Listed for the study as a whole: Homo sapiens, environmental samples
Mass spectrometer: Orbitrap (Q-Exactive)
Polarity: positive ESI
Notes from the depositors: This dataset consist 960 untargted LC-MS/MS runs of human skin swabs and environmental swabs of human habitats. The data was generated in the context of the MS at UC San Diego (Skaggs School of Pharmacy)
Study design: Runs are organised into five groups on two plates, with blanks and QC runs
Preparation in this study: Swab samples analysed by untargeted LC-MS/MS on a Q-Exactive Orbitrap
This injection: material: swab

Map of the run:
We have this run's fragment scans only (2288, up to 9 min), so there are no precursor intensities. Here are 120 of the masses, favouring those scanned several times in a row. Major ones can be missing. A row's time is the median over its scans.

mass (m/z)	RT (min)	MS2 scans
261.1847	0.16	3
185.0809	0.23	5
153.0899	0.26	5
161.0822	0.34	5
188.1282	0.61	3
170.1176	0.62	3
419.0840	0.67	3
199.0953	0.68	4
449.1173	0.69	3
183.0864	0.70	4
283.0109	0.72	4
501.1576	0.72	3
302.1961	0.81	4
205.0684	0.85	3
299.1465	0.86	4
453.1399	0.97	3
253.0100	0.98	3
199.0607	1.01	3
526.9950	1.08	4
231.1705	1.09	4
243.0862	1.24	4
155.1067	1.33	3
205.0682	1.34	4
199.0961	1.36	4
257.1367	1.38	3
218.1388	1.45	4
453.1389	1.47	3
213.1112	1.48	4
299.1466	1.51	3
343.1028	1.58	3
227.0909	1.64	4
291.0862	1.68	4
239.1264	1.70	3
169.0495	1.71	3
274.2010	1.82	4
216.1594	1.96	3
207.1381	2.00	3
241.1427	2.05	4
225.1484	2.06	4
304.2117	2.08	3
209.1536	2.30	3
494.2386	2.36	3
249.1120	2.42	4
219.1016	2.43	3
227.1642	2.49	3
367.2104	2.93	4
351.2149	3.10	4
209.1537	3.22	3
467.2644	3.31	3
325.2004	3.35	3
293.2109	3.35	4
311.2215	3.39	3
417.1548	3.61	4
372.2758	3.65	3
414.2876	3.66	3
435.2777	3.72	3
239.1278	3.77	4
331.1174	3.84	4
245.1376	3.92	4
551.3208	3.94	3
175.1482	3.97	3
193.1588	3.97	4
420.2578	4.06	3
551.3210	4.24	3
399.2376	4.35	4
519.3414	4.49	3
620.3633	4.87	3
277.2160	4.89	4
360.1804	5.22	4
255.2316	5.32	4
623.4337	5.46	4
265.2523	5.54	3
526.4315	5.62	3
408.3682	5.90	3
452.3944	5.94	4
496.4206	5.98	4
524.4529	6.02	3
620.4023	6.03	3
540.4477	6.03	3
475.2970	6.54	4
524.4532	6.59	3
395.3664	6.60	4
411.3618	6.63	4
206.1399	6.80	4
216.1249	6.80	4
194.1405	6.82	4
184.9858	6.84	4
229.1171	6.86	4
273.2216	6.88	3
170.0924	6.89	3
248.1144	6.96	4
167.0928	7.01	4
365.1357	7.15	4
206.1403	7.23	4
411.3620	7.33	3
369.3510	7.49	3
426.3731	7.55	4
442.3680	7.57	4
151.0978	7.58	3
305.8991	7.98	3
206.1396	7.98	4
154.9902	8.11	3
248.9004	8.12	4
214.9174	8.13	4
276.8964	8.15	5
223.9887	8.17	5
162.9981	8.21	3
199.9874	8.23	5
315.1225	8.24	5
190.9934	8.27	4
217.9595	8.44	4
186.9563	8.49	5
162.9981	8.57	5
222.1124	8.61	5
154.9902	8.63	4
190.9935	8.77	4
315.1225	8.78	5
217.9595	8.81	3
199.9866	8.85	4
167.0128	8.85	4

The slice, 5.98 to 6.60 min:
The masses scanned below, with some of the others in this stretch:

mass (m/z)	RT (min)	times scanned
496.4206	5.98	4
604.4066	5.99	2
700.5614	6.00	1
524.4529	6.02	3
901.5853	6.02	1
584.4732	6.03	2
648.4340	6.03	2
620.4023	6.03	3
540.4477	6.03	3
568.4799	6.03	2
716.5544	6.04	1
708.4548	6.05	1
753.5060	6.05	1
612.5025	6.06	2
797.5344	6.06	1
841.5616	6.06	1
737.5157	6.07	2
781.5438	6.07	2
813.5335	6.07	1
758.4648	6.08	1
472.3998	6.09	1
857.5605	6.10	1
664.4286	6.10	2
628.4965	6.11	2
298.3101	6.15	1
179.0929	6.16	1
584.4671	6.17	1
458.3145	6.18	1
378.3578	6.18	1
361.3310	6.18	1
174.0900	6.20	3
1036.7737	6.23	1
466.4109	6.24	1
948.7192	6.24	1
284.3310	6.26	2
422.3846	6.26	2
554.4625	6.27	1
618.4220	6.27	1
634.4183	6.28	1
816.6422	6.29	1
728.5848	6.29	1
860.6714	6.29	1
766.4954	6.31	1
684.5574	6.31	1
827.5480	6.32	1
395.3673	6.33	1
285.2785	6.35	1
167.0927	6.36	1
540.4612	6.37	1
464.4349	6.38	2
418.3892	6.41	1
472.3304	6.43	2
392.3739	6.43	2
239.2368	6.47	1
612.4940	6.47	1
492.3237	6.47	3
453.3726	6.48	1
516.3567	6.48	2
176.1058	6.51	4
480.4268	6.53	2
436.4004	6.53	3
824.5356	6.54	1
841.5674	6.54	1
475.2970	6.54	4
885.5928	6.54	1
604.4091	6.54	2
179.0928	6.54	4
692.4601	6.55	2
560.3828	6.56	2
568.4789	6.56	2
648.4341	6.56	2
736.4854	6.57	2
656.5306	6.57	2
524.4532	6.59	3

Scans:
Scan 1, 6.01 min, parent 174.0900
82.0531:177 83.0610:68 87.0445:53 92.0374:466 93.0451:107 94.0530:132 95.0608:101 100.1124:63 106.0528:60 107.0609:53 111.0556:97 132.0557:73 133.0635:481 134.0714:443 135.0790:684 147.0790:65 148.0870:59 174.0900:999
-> Small ions: 134.0714 C7H8N3+, 132.0557 C7H6N3+, 107.0609 C6H7N2+, 95.0608 C5H7N2+.

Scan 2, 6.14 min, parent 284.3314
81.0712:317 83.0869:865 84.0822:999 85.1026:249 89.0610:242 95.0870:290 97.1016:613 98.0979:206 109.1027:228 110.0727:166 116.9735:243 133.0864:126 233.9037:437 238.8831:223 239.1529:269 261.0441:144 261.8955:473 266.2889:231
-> Unknown.

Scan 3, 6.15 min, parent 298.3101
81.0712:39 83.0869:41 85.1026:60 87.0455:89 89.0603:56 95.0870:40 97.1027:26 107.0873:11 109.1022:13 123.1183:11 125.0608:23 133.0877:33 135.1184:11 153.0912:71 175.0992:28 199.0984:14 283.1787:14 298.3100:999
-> The ion is C19H40NO+.

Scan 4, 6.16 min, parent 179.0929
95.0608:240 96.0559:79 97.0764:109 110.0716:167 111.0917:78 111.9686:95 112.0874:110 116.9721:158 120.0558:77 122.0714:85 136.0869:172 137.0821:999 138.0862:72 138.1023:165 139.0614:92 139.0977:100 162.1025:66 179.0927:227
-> Ion C8H11N4O+, likely [M+H]+ of C8H10N4O; structure open.
Peaks:
- 179.0927: C8H11N4O+ precursor
- 139.0614: C5H7N4O+ (C3H4 lost)
- 137.0821: C6H9N4+ (C2H2O lost)
- 136.0869: C7H10N3+ (HNCO lost)
- 122.0714: C6H8N3+ (C2H3NO lost)
- 120.0558: C6H6N3+ (C2H5NO lost)
- 112.0874: C5H10N3+ (C3HNO lost)
- 111.0917: C6H11N2+ (C2N2O lost)
- 110.0716: C5H8N3+ (C3H3NO lost)
- 97.0764: C5H9N2+ (C3H2N2O lost)
- 96.0559: C4H6N3+ (C4H5NO lost)
- 95.0608: C5H7N2+ (C3H4N2O lost)

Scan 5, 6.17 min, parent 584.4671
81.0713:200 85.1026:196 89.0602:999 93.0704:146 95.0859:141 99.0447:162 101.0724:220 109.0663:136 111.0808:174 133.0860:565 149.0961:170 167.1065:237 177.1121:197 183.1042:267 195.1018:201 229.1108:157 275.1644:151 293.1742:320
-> Small ions: 133.0860 C6H13O3+, 111.0808 C7H11O+, 99.0447 C5H7O2+, 95.0859 C7H11+, 93.0704 C7H9+, 89.0602 C4H9O2+. Commonly read as 133.0860 (polyethylene glycol unit), 89.0602 (polyethylene glycol unit), though other structures fit.

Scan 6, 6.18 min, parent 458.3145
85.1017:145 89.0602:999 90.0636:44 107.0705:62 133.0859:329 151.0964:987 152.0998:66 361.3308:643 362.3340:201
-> Likely 2-[2-(2-pentadecoxyethoxy)ethoxy]ethyl hydrogen sulfate, CCCCCCCCCCCCCCCOCCOCCOCCOS(=O)(=O)O or a close isomer (C21H44O7S, [M+NH4]+). Class: Organic sulfuric acids and derivatives.
Peaks:
- 361.3308: C21H45O4+ (H3NO3S lost)
- 151.0964: C6H15O4+
- 133.0859: C6H13O3+
- 107.0705: C4H11O3+
- 89.0602: C4H9O2+
- 85.1017: C6H13+

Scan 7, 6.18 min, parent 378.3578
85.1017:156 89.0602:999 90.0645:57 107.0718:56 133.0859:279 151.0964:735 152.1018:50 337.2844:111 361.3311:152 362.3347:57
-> Tentatively 2-[2-(2-pentadecoxyethoxy)ethoxy]ethanol, CCCCCCCCCCCCCCCOCCOCCOCCO or a related isomer (C21H44O4, [M+NH4]+). Class: Organooxygen compounds.
Peaks:
- 361.3311: C21H45O4+ (NH3 lost)
- 151.0964: C6H15O4+
- 85.1017: C6H13+

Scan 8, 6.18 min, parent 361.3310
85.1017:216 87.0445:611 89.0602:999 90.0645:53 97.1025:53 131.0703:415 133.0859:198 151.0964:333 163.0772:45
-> Elutes with scan 7, and together they fit one molecule, C21H44O4, as [M+NH4]+ there and [M+H]+ here. Tentatively 2-[2-(2-pentadecoxyethoxy)ethoxy]ethanol, CCCCCCCCCCCCCCCOCCOCCOCCO or a related isomer (C21H44O4, [M+H]+). Class: Organooxygen compounds.
Peaks:
- 151.0964: C6H15O4+
- 131.0703: C6H11O3+
- 87.0445: C4H7O2+
- 85.1017: C6H13+

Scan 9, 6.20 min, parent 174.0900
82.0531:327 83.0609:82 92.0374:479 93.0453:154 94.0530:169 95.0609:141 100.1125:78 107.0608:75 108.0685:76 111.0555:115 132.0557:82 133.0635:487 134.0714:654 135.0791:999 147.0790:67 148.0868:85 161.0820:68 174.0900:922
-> Small ions: 134.0714 C7H8N3+, 132.0557 C7H6N3+, 107.0608 C6H7N2+, 95.0609 C5H7N2+.

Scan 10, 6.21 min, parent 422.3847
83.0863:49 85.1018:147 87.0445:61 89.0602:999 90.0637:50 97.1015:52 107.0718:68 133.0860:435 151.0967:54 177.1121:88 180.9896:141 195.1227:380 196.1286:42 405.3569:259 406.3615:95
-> Tentatively 2-[2-[2-(2-pentadecoxyethoxy)ethoxy]ethoxy]ethanol, CCCCCCCCCCCCCCCOCCOCCOCCOCCO or a related isomer (C23H48O5, [M+NH4]+). Class: Organooxygen compounds.
Peaks:
- 405.3569: C23H49O5+ (NH3 lost)
- 195.1227: C8H19O5+
- 151.0967: C6H15O4+
- 97.1015: C7H13+
- 87.0445: C4H7O2+
- 85.1018: C6H13+
- 83.0863: C6H11+

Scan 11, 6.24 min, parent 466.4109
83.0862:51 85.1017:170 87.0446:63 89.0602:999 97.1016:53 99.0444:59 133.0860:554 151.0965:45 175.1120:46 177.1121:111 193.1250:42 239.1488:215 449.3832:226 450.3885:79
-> Tentatively CCCCCCCCCCCCCCCOCCOCCOCCOCCOCCO or a related isomer (C25H52O6, [M+NH4]+). Class: Organooxygen compounds.
Peaks:
- 449.3832: C25H53O6+ (NH3 lost)
- 239.1488: C10H23O6+
- 175.1120: C12H15O+
- 151.0965: C6H15O4+
- 99.0444: C5H7O2+
- 97.1016: C7H13+
- 87.0446: C4H7O2+
- 85.1017: C6H13+
- 83.0862: C6H11+

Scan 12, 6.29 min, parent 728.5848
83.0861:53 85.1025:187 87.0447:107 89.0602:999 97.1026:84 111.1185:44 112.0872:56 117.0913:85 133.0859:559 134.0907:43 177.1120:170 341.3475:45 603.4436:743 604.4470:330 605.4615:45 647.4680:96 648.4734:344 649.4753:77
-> Ion C38H82NO11+, likely [M+NH4]+ of C38H78O11; structure open. Class: Organooxygen compounds.
Structure candidates for C38H78O11 [M+NH4]+, most likely first:
- CCCCCCCCCCCCCCCCCCOCCOCCOCCOCCOCCOCCOCCOCCOCCOCCO 0.43
- CCCCCCCCCCCCCCCCOCC(C)OCC(C)OCCOCCOCCOCCOCCOCCOCCOCCO (in silico) 0.03
- none of these 0.54
Peaks:
- 117.0913: C6H13O2+
- 87.0447: C4H7O2+
- 83.0861: C6H11+

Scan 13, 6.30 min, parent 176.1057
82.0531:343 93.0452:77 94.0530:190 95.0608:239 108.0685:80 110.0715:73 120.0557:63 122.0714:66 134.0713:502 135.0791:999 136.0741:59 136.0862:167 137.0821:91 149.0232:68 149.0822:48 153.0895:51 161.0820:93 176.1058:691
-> Small ions: 134.0713 C7H8N3+, 122.0714 C6H8N3+, 120.0557 C6H6N3+, 110.0715 C5H8N3+.

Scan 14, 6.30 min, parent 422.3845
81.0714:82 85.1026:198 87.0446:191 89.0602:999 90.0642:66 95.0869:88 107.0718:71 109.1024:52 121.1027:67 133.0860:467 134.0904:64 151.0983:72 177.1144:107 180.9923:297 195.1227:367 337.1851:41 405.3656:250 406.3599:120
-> Ion C23H52NO5+, likely [M+NH4]+ of C23H48O5; structure open. This scan alone may not settle the call.
Structure candidates for C23H48O5 [M+NH4]+, most likely first:
- 2-[2-[2-(2-pentadecoxyethoxy)ethoxy]ethoxy]ethanol, CCCCCCCCCCCCCCCOCCOCCOCCOCCO 0.39
- none of these 0.61
Peaks:
- 195.1227: C8H19O5+
- 87.0446: C4H7O2+

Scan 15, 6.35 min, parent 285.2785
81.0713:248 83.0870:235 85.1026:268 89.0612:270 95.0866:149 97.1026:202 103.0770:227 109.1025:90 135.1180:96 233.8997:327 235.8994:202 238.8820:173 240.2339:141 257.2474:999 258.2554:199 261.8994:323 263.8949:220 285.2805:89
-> The ion is C18H37O2+.

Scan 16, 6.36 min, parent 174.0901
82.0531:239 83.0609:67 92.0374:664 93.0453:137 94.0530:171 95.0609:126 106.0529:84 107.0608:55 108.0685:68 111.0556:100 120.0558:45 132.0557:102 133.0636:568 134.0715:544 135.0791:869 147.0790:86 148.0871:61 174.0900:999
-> Small ions: 134.0715 C7H8N3+, 132.0557 C7H6N3+, 120.0558 C6H6N3+, 107.0608 C6H7N2+.

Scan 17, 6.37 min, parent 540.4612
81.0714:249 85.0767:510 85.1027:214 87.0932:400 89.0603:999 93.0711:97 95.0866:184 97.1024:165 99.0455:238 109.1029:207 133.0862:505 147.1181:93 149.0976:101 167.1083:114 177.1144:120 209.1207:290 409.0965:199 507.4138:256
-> Best ion formula, uncertain: C32H62NO5+.

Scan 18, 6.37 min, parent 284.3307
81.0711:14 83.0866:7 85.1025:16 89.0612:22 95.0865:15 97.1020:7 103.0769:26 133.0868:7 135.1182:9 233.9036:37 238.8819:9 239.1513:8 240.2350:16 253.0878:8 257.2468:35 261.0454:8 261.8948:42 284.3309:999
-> Best ion formula, uncertain: C19H42N+.

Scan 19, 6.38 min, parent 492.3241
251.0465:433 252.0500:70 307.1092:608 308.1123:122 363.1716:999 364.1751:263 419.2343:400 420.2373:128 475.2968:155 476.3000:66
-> [M+NH4]+ of C28H43O4P; best candidate, uncertain: bis(2,4-ditert-butylphenyl) hydrogen phosphate, CC(C)(C)c1ccc(OP(=O)(O)Oc2ccc(C(C)(C)C)cc2C(C)(C)C)c(C(C)(C)C)c1.
Structure candidates for C28H43O4P [M+NH4]+, most likely first:
- bis(2,4-ditert-butylphenyl) hydrogen phosphate, CC(C)(C)c1ccc(OP(=O)(O)Oc2ccc(C(C)(C)C)cc2C(C)(C)C)c(C(C)(C)C)c1 0.64
- bis(2,6-ditert-butylphenyl) hydrogen phosphate, CC(C)(C)c1cccc(C(C)(C)C)c1OP(=O)(O)Oc1c(C(C)(C)C)cccc1C(C)(C)C 0.04
- bis(3,5-ditert-butylphenyl) hydrogen phosphate, CC(C)(C)c1cc(OP(=O)(O)Oc2cc(C(C)(C)C)cc(C(C)(C)C)c2)cc(C(C)(C)C)c1 0.03
- none of these 0.29
Peaks:
- 475.2968: C28H44O4P+ (NH3 lost)
- 419.2343: C24H36O4P+ (C4H11N lost)
- 363.1716: C20H28O4P+
- 307.1092: C16H20O4P+
- 251.0465: C12H12O4P+

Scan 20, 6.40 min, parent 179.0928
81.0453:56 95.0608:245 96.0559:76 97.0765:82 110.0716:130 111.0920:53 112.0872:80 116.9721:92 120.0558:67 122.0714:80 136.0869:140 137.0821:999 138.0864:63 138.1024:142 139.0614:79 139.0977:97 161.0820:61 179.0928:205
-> Ion C8H11N4O+, likely [M+H]+ of C8H10N4O; structure open.
Peaks:
- 179.0928: C8H11N4O+ precursor
- 161.0820: C8H9N4+ (H2O lost)
- 139.0614: C5H7N4O+ (C3H4 lost)
- 137.0821: C6H9N4+ (C2H2O lost)
- 136.0869: C7H10N3+ (HNCO lost)
- 122.0714: C6H8N3+ (C2H3NO lost)
- 120.0558: C6H6N3+ (C2H5NO lost)
- 112.0872: C5H10N3+ (C3HNO lost)
- 111.0920: C6H11N2+ (C2N2O lost)
- 110.0716: C5H8N3+ (C3H3NO lost)
- 97.0765: C5H9N2+ (C3H2N2O lost)
- 96.0559: C4H6N3+ (C4H5NO lost)
- 95.0608: C5H7N2+ (C3H4N2O lost)
- 81.0453: C4H5N2+ (C4H6N2O lost)

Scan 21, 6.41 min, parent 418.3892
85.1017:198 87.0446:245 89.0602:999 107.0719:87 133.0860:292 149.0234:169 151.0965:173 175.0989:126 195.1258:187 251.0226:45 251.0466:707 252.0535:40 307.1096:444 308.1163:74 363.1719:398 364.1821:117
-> The ion is C24H52NO4+. Another ion of the same compound would help confirm this.

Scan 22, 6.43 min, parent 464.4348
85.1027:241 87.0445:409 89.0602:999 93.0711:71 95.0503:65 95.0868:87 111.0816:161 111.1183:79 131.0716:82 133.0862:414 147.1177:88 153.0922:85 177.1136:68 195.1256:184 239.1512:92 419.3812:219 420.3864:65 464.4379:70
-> Small ions: 147.1177 C11H15+, 133.0862 C6H13O3+, 89.0602 C4H9O2+, 87.0445 C4H7O2+. Commonly read as 133.0862 (polyethylene glycol unit), 89.0602 (polyethylene glycol unit), though other structures fit.

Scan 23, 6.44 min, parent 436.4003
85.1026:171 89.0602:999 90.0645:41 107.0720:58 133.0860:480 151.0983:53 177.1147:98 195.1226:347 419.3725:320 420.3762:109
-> Likely 2-[2-[2-(2-hexadecoxyethoxy)ethoxy]ethoxy]ethanol, CCCCCCCCCCCCCCCCOCCOCCOCCOCCO or a close isomer (C24H50O5, [M+NH4]+). Class: Organooxygen compounds.
Peaks:
- 419.3725: C24H51O5+ (NH3 lost)
- 195.1226: C8H19O5+

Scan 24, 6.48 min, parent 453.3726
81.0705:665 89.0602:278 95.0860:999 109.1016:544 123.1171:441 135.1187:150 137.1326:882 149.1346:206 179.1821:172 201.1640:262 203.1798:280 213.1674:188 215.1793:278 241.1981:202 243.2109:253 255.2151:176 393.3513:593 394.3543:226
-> The ion is C31H49O2+.
Peaks:
- 393.3513: C29H45+ (C2H4O2 lost)
- 243.2109: C18H27+
- 215.1793: C16H23+
- 203.1798: C15H23+
- 201.1640: C15H21+
- 137.1326: C10H17+
- 123.1171: C9H15+
- 109.1016: C8H13+
- 95.0860: C7H11+
- 81.0705: C6H9+

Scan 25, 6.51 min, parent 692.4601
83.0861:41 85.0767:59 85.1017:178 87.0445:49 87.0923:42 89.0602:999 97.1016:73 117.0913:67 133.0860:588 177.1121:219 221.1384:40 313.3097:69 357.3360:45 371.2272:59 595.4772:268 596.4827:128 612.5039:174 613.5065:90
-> Best ion formula, uncertain: C35H66NO12+. This spectrum alone may not be enough to confirm it.
Structure candidates for C35H62O12 [M+NH4]+, most likely first:
- CCCCCCCCc1ccc(OCCOCCOCCOCCOCCOCCOCCOCCOCCOCCC(=O)O)cc1 0.10
- CCCCCCCCc1ccc(OCCOCCOCCOCCOCCOCCOCCOCCOCCOCC(=O)OC)cc1 0.03
- none of these 0.87
Peaks:
- 371.2272: C16H35O9+
- 357.3360: C22H45O3+
- 313.3097: C20H41O2+
- 221.1384: C10H21O5+
- 177.1121: C8H17O4+
- 133.0860: C6H13O3+
- 117.0913: C6H13O2+
- 97.1016: C7H13+
- 89.0602: C4H9O2+
- 87.0445: C4H7O2+
- 85.1017: C6H13+
- 83.0861: C6H11+

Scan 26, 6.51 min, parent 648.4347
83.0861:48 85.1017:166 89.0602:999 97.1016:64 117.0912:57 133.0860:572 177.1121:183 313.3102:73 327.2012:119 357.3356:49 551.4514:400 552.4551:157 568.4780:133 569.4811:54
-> Tentatively CCCCCCCCCCCCCCCCOCCOCCOCCOCCOCCOCCOCCOS(=O)(=O)O or a related isomer (C30H62O11S, [M+NH4]+).
Peaks:
- 551.4514: C30H63O8+ (H3NO3S lost)
- 357.3356: C22H45O3+
- 327.2012: C14H31O8+
- 313.3102: C20H41O2+
- 177.1121: C8H17O4+
- 133.0860: C6H13O3+
- 117.0912: C6H13O2+
- 97.1016: C7H13+
- 89.0602: C4H9O2+
- 85.1017: C6H13+
- 83.0861: C6H11+

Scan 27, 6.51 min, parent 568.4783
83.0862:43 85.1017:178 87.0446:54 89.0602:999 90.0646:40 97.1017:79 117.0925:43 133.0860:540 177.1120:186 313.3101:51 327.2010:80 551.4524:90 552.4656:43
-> Tentatively CCCCCCCCCCCCCCCCOCCOCCOCCOCCOCCOCCOCCO or a related isomer (C30H62O8, [M+NH4]+). Class: Organooxygen compounds.
Peaks:
- 551.4524: C30H63O8+ (NH3 lost)
- 327.2010: C14H31O8+
- 97.1017: C7H13+
- 87.0446: C4H7O2+
- 85.1017: C6H13+
- 83.0862: C6H11+

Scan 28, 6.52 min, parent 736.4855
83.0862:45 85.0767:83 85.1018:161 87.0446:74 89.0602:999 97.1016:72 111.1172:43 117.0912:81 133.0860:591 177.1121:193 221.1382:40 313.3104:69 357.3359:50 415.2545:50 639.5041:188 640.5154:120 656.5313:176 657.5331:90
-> Tentatively CCCCCCCCCCCCCCCCOCCOCCOCCOCCOCCOCCOCCOCCOCCOS(=O)(=O)O or a related isomer (C34H70O13S, [M+NH4]+).
Peaks:
- 639.5041: C34H71O10+ (H3NO3S lost)
- 415.2545: C18H39O10+
- 357.3359: C22H45O3+
- 313.3104: C20H41O2+
- 221.1382: C10H21O5+
- 177.1121: C8H17O4+
- 133.0860: C6H13O3+
- 117.0912: C6H13O2+
- 111.1172: C8H15+
- 97.1016: C7H13+
- 89.0602: C4H9O2+
- 87.0446: C4H7O2+
- 85.1018: C6H13+
- 83.0862: C6H11+

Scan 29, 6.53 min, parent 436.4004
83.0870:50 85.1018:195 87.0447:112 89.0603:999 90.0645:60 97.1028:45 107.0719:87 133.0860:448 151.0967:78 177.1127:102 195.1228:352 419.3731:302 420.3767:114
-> Likely 2-[2-[2-(2-hexadecoxyethoxy)ethoxy]ethoxy]ethanol, CCCCCCCCCCCCCCCCOCCOCCOCCOCCO or a close isomer (C24H50O5, [M+NH4]+).
Peaks:
- 419.3731: C24H51O5+ (NH3 lost)
- 195.1228: C8H19O5+
- 151.0967: C6H15O4+
- 87.0447: C4H7O2+
- 85.1018: C6H13+

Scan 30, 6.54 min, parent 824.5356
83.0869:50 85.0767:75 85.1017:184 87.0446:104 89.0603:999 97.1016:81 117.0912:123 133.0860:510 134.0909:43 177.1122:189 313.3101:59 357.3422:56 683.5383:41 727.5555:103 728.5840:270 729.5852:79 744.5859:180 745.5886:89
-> Best ion formula, uncertain: C38H82NO15S+. This scan alone may not settle the call.
Structure candidates for C38H78O15S [M+NH4]+, most likely first:
- CCCCCCCCCCCCCCCCOCCOCCOCCOCCOCCOCCOCCOCCOCCOCCOCCOS(=O)(=O)O (in silico) 0.10
- none of these 0.90
Peaks:
- 727.5555: C38H79O12+ (H3NO3S lost)
- 313.3101: C20H41O2+
- 177.1122: C8H17O4+
- 133.0860: C6H13O3+
- 117.0912: C6H13O2+
- 97.1016: C7H13+
- 89.0603: C4H9O2+
- 87.0446: C4H7O2+
- 85.1017: C6H13+

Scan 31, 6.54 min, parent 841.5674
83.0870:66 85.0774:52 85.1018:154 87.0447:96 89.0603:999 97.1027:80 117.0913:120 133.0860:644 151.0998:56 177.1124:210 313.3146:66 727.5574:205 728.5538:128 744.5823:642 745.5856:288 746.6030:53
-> Best ion formula, uncertain: C38H85N2O15S+. Another ion of the same compound would help confirm this.
Peaks:
- 728.5538: C37H78NO12+
- 177.1124: C8H17O4+
- 133.0860: C6H13O3+
- 117.0913: C6H13O2+
- 89.0603: C4H9O2+
- 87.0447: C4H7O2+
- 85.1018: C6H13+

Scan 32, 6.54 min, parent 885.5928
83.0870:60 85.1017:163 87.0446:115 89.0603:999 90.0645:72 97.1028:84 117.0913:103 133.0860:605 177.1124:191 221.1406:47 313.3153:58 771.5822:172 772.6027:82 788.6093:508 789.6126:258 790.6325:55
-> Small ions: 133.0860 C6H13O3+, 117.0913 C6H13O2+, 89.0603 C4H9O2+, 87.0446 C4H7O2+, 85.1017 C6H13+. Commonly read as 133.0860 (polyethylene glycol unit), 89.0603 (polyethylene glycol unit), though other structures fit.

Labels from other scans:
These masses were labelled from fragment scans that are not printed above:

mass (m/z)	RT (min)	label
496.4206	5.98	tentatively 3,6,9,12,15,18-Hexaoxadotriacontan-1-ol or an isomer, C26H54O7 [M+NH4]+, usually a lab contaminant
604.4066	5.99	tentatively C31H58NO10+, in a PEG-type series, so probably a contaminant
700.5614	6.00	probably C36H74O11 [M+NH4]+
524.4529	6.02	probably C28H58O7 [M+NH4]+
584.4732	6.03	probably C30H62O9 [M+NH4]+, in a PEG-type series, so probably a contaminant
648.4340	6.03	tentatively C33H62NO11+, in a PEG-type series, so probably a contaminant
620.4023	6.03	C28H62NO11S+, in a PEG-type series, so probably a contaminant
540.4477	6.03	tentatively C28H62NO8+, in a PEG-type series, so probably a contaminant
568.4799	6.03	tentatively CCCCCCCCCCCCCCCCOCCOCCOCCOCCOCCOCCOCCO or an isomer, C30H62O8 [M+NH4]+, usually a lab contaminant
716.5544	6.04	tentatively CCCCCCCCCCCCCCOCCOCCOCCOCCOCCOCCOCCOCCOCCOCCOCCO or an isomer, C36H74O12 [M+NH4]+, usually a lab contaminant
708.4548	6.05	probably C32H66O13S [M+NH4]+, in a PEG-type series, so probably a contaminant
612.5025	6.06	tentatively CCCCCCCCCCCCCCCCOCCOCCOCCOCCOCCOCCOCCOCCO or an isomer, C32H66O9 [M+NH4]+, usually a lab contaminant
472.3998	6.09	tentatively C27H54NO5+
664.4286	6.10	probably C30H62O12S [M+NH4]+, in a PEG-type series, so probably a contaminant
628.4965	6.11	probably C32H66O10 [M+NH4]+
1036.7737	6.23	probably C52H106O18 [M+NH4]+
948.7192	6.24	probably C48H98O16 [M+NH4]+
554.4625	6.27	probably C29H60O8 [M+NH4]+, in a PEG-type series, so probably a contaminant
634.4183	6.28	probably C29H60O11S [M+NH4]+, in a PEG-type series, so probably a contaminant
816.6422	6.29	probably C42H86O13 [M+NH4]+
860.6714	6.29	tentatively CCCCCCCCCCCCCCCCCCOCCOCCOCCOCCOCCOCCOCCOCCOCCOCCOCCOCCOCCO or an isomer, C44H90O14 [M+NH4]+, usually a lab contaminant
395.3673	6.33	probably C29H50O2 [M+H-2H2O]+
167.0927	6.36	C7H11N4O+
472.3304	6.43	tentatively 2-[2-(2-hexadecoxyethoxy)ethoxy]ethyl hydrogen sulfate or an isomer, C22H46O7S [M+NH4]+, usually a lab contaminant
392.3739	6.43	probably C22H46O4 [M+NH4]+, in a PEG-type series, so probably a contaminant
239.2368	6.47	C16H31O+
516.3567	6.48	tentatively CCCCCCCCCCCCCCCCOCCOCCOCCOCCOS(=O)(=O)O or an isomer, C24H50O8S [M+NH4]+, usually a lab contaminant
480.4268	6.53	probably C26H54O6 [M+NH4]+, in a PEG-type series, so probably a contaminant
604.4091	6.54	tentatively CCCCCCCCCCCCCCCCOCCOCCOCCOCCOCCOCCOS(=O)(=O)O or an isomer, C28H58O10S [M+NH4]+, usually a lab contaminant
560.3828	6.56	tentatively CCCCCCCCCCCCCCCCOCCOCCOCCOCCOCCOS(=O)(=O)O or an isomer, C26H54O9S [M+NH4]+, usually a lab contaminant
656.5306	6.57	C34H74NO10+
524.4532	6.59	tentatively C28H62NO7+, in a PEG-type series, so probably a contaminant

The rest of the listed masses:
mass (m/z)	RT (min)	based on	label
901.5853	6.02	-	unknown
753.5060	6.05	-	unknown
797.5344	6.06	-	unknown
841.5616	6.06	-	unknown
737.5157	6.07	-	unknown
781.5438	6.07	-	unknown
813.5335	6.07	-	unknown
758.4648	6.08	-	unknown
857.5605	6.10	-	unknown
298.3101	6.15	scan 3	probably C19H40NO+
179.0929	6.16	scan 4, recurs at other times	probably C8H10N4O [M+H]+ (perhaps background, or a peak's tail)
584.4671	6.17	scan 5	unknown
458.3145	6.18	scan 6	likely 2-[2-(2-pentadecoxyethoxy)ethoxy]ethyl hydrogen sulfate or an isomer, C21H44O7S [M+NH4]+, usually a lab contaminant
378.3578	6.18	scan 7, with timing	probably [M+NH4]+ of the molecule that gives 361.3310 (tentatively 2-[2-(2-pentadecoxyethoxy)ethoxy]ethanol or an isomer), usually a lab contaminant
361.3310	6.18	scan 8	tentatively 2-[2-(2-pentadecoxyethoxy)ethoxy]ethanol or an isomer, C21H44O4 [M+H]+, usually a lab contaminant
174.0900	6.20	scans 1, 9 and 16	unknown
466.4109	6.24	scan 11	tentatively CCCCCCCCCCCCCCCOCCOCCOCCOCCOCCO or an isomer, C25H52O6 [M+NH4]+, usually a lab contaminant
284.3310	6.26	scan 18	tentatively C19H42N+
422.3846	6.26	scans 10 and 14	tentatively 2-[2-[2-(2-pentadecoxyethoxy)ethoxy]ethoxy]ethanol or an isomer, C23H48O5 [M+NH4]+, usually a lab contaminant
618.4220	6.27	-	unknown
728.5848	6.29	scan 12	probably C38H78O11 [M+NH4]+
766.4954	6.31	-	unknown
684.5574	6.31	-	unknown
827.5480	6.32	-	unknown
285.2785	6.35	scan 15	probably C18H37O2+
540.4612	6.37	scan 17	tentatively C32H62NO5+
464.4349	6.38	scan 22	unknown
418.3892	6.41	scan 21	probably C24H52NO4+
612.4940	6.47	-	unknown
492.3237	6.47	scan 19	tentatively bis(2,4-ditert-butylphenyl) hydrogen phosphate, C28H43O4P [M+NH4]+, usually a lab contaminant
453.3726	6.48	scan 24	C31H49O2+
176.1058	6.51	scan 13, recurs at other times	unknown (perhaps background, or a peak's tail)
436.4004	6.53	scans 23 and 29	likely 2-[2-[2-(2-hexadecoxyethoxy)ethoxy]ethoxy]ethanol or an isomer, C24H50O5 [M+NH4]+, usually a lab contaminant
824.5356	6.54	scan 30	tentatively C38H82NO15S+
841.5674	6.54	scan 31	tentatively C38H85N2O15S+
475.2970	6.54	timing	probably [M+H]+ of the molecule that gives 492.3237 (C28H43O4P), usually a lab contaminant
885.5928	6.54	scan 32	unknown
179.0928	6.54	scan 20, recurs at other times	probably C8H10N4O [M+H]+ (perhaps background, or a peak's tail)
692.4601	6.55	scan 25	tentatively C35H66NO12+, in a PEG-type series, so probably a contaminant
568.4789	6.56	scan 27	tentatively CCCCCCCCCCCCCCCCOCCOCCOCCOCCOCCOCCOCCO or an isomer, C30H62O8 [M+NH4]+, usually a lab contaminant
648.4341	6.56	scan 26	tentatively CCCCCCCCCCCCCCCCOCCOCCOCCOCCOCCOCCOCCOS(=O)(=O)O or an isomer, C30H62O11S [M+NH4]+, usually a lab contaminant
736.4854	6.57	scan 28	tentatively CCCCCCCCCCCCCCCCOCCOCCOCCOCCOCCOCCOCCOCCOCCOS(=O)(=O)O or an isomer, C34H70O13S [M+NH4]+, usually a lab contaminant

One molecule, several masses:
- At 6.18 min, 2 masses probably come from one molecule, tentatively 2-[2-(2-pentadecoxyethoxy)ethoxy]ethanol or an isomer (C21H44O4), usually a lab contaminant: 361.3310 [M+H]+ and 378.3578 [M+NH4]+.
- At 6.47 min, 2 masses probably come from one molecule, tentatively bis(2,4-ditert-butylphenyl) hydrogen phosphate (C28H43O4P), usually a lab contaminant: 492.3237 [M+NH4]+ and 475.2970 [M+H]+.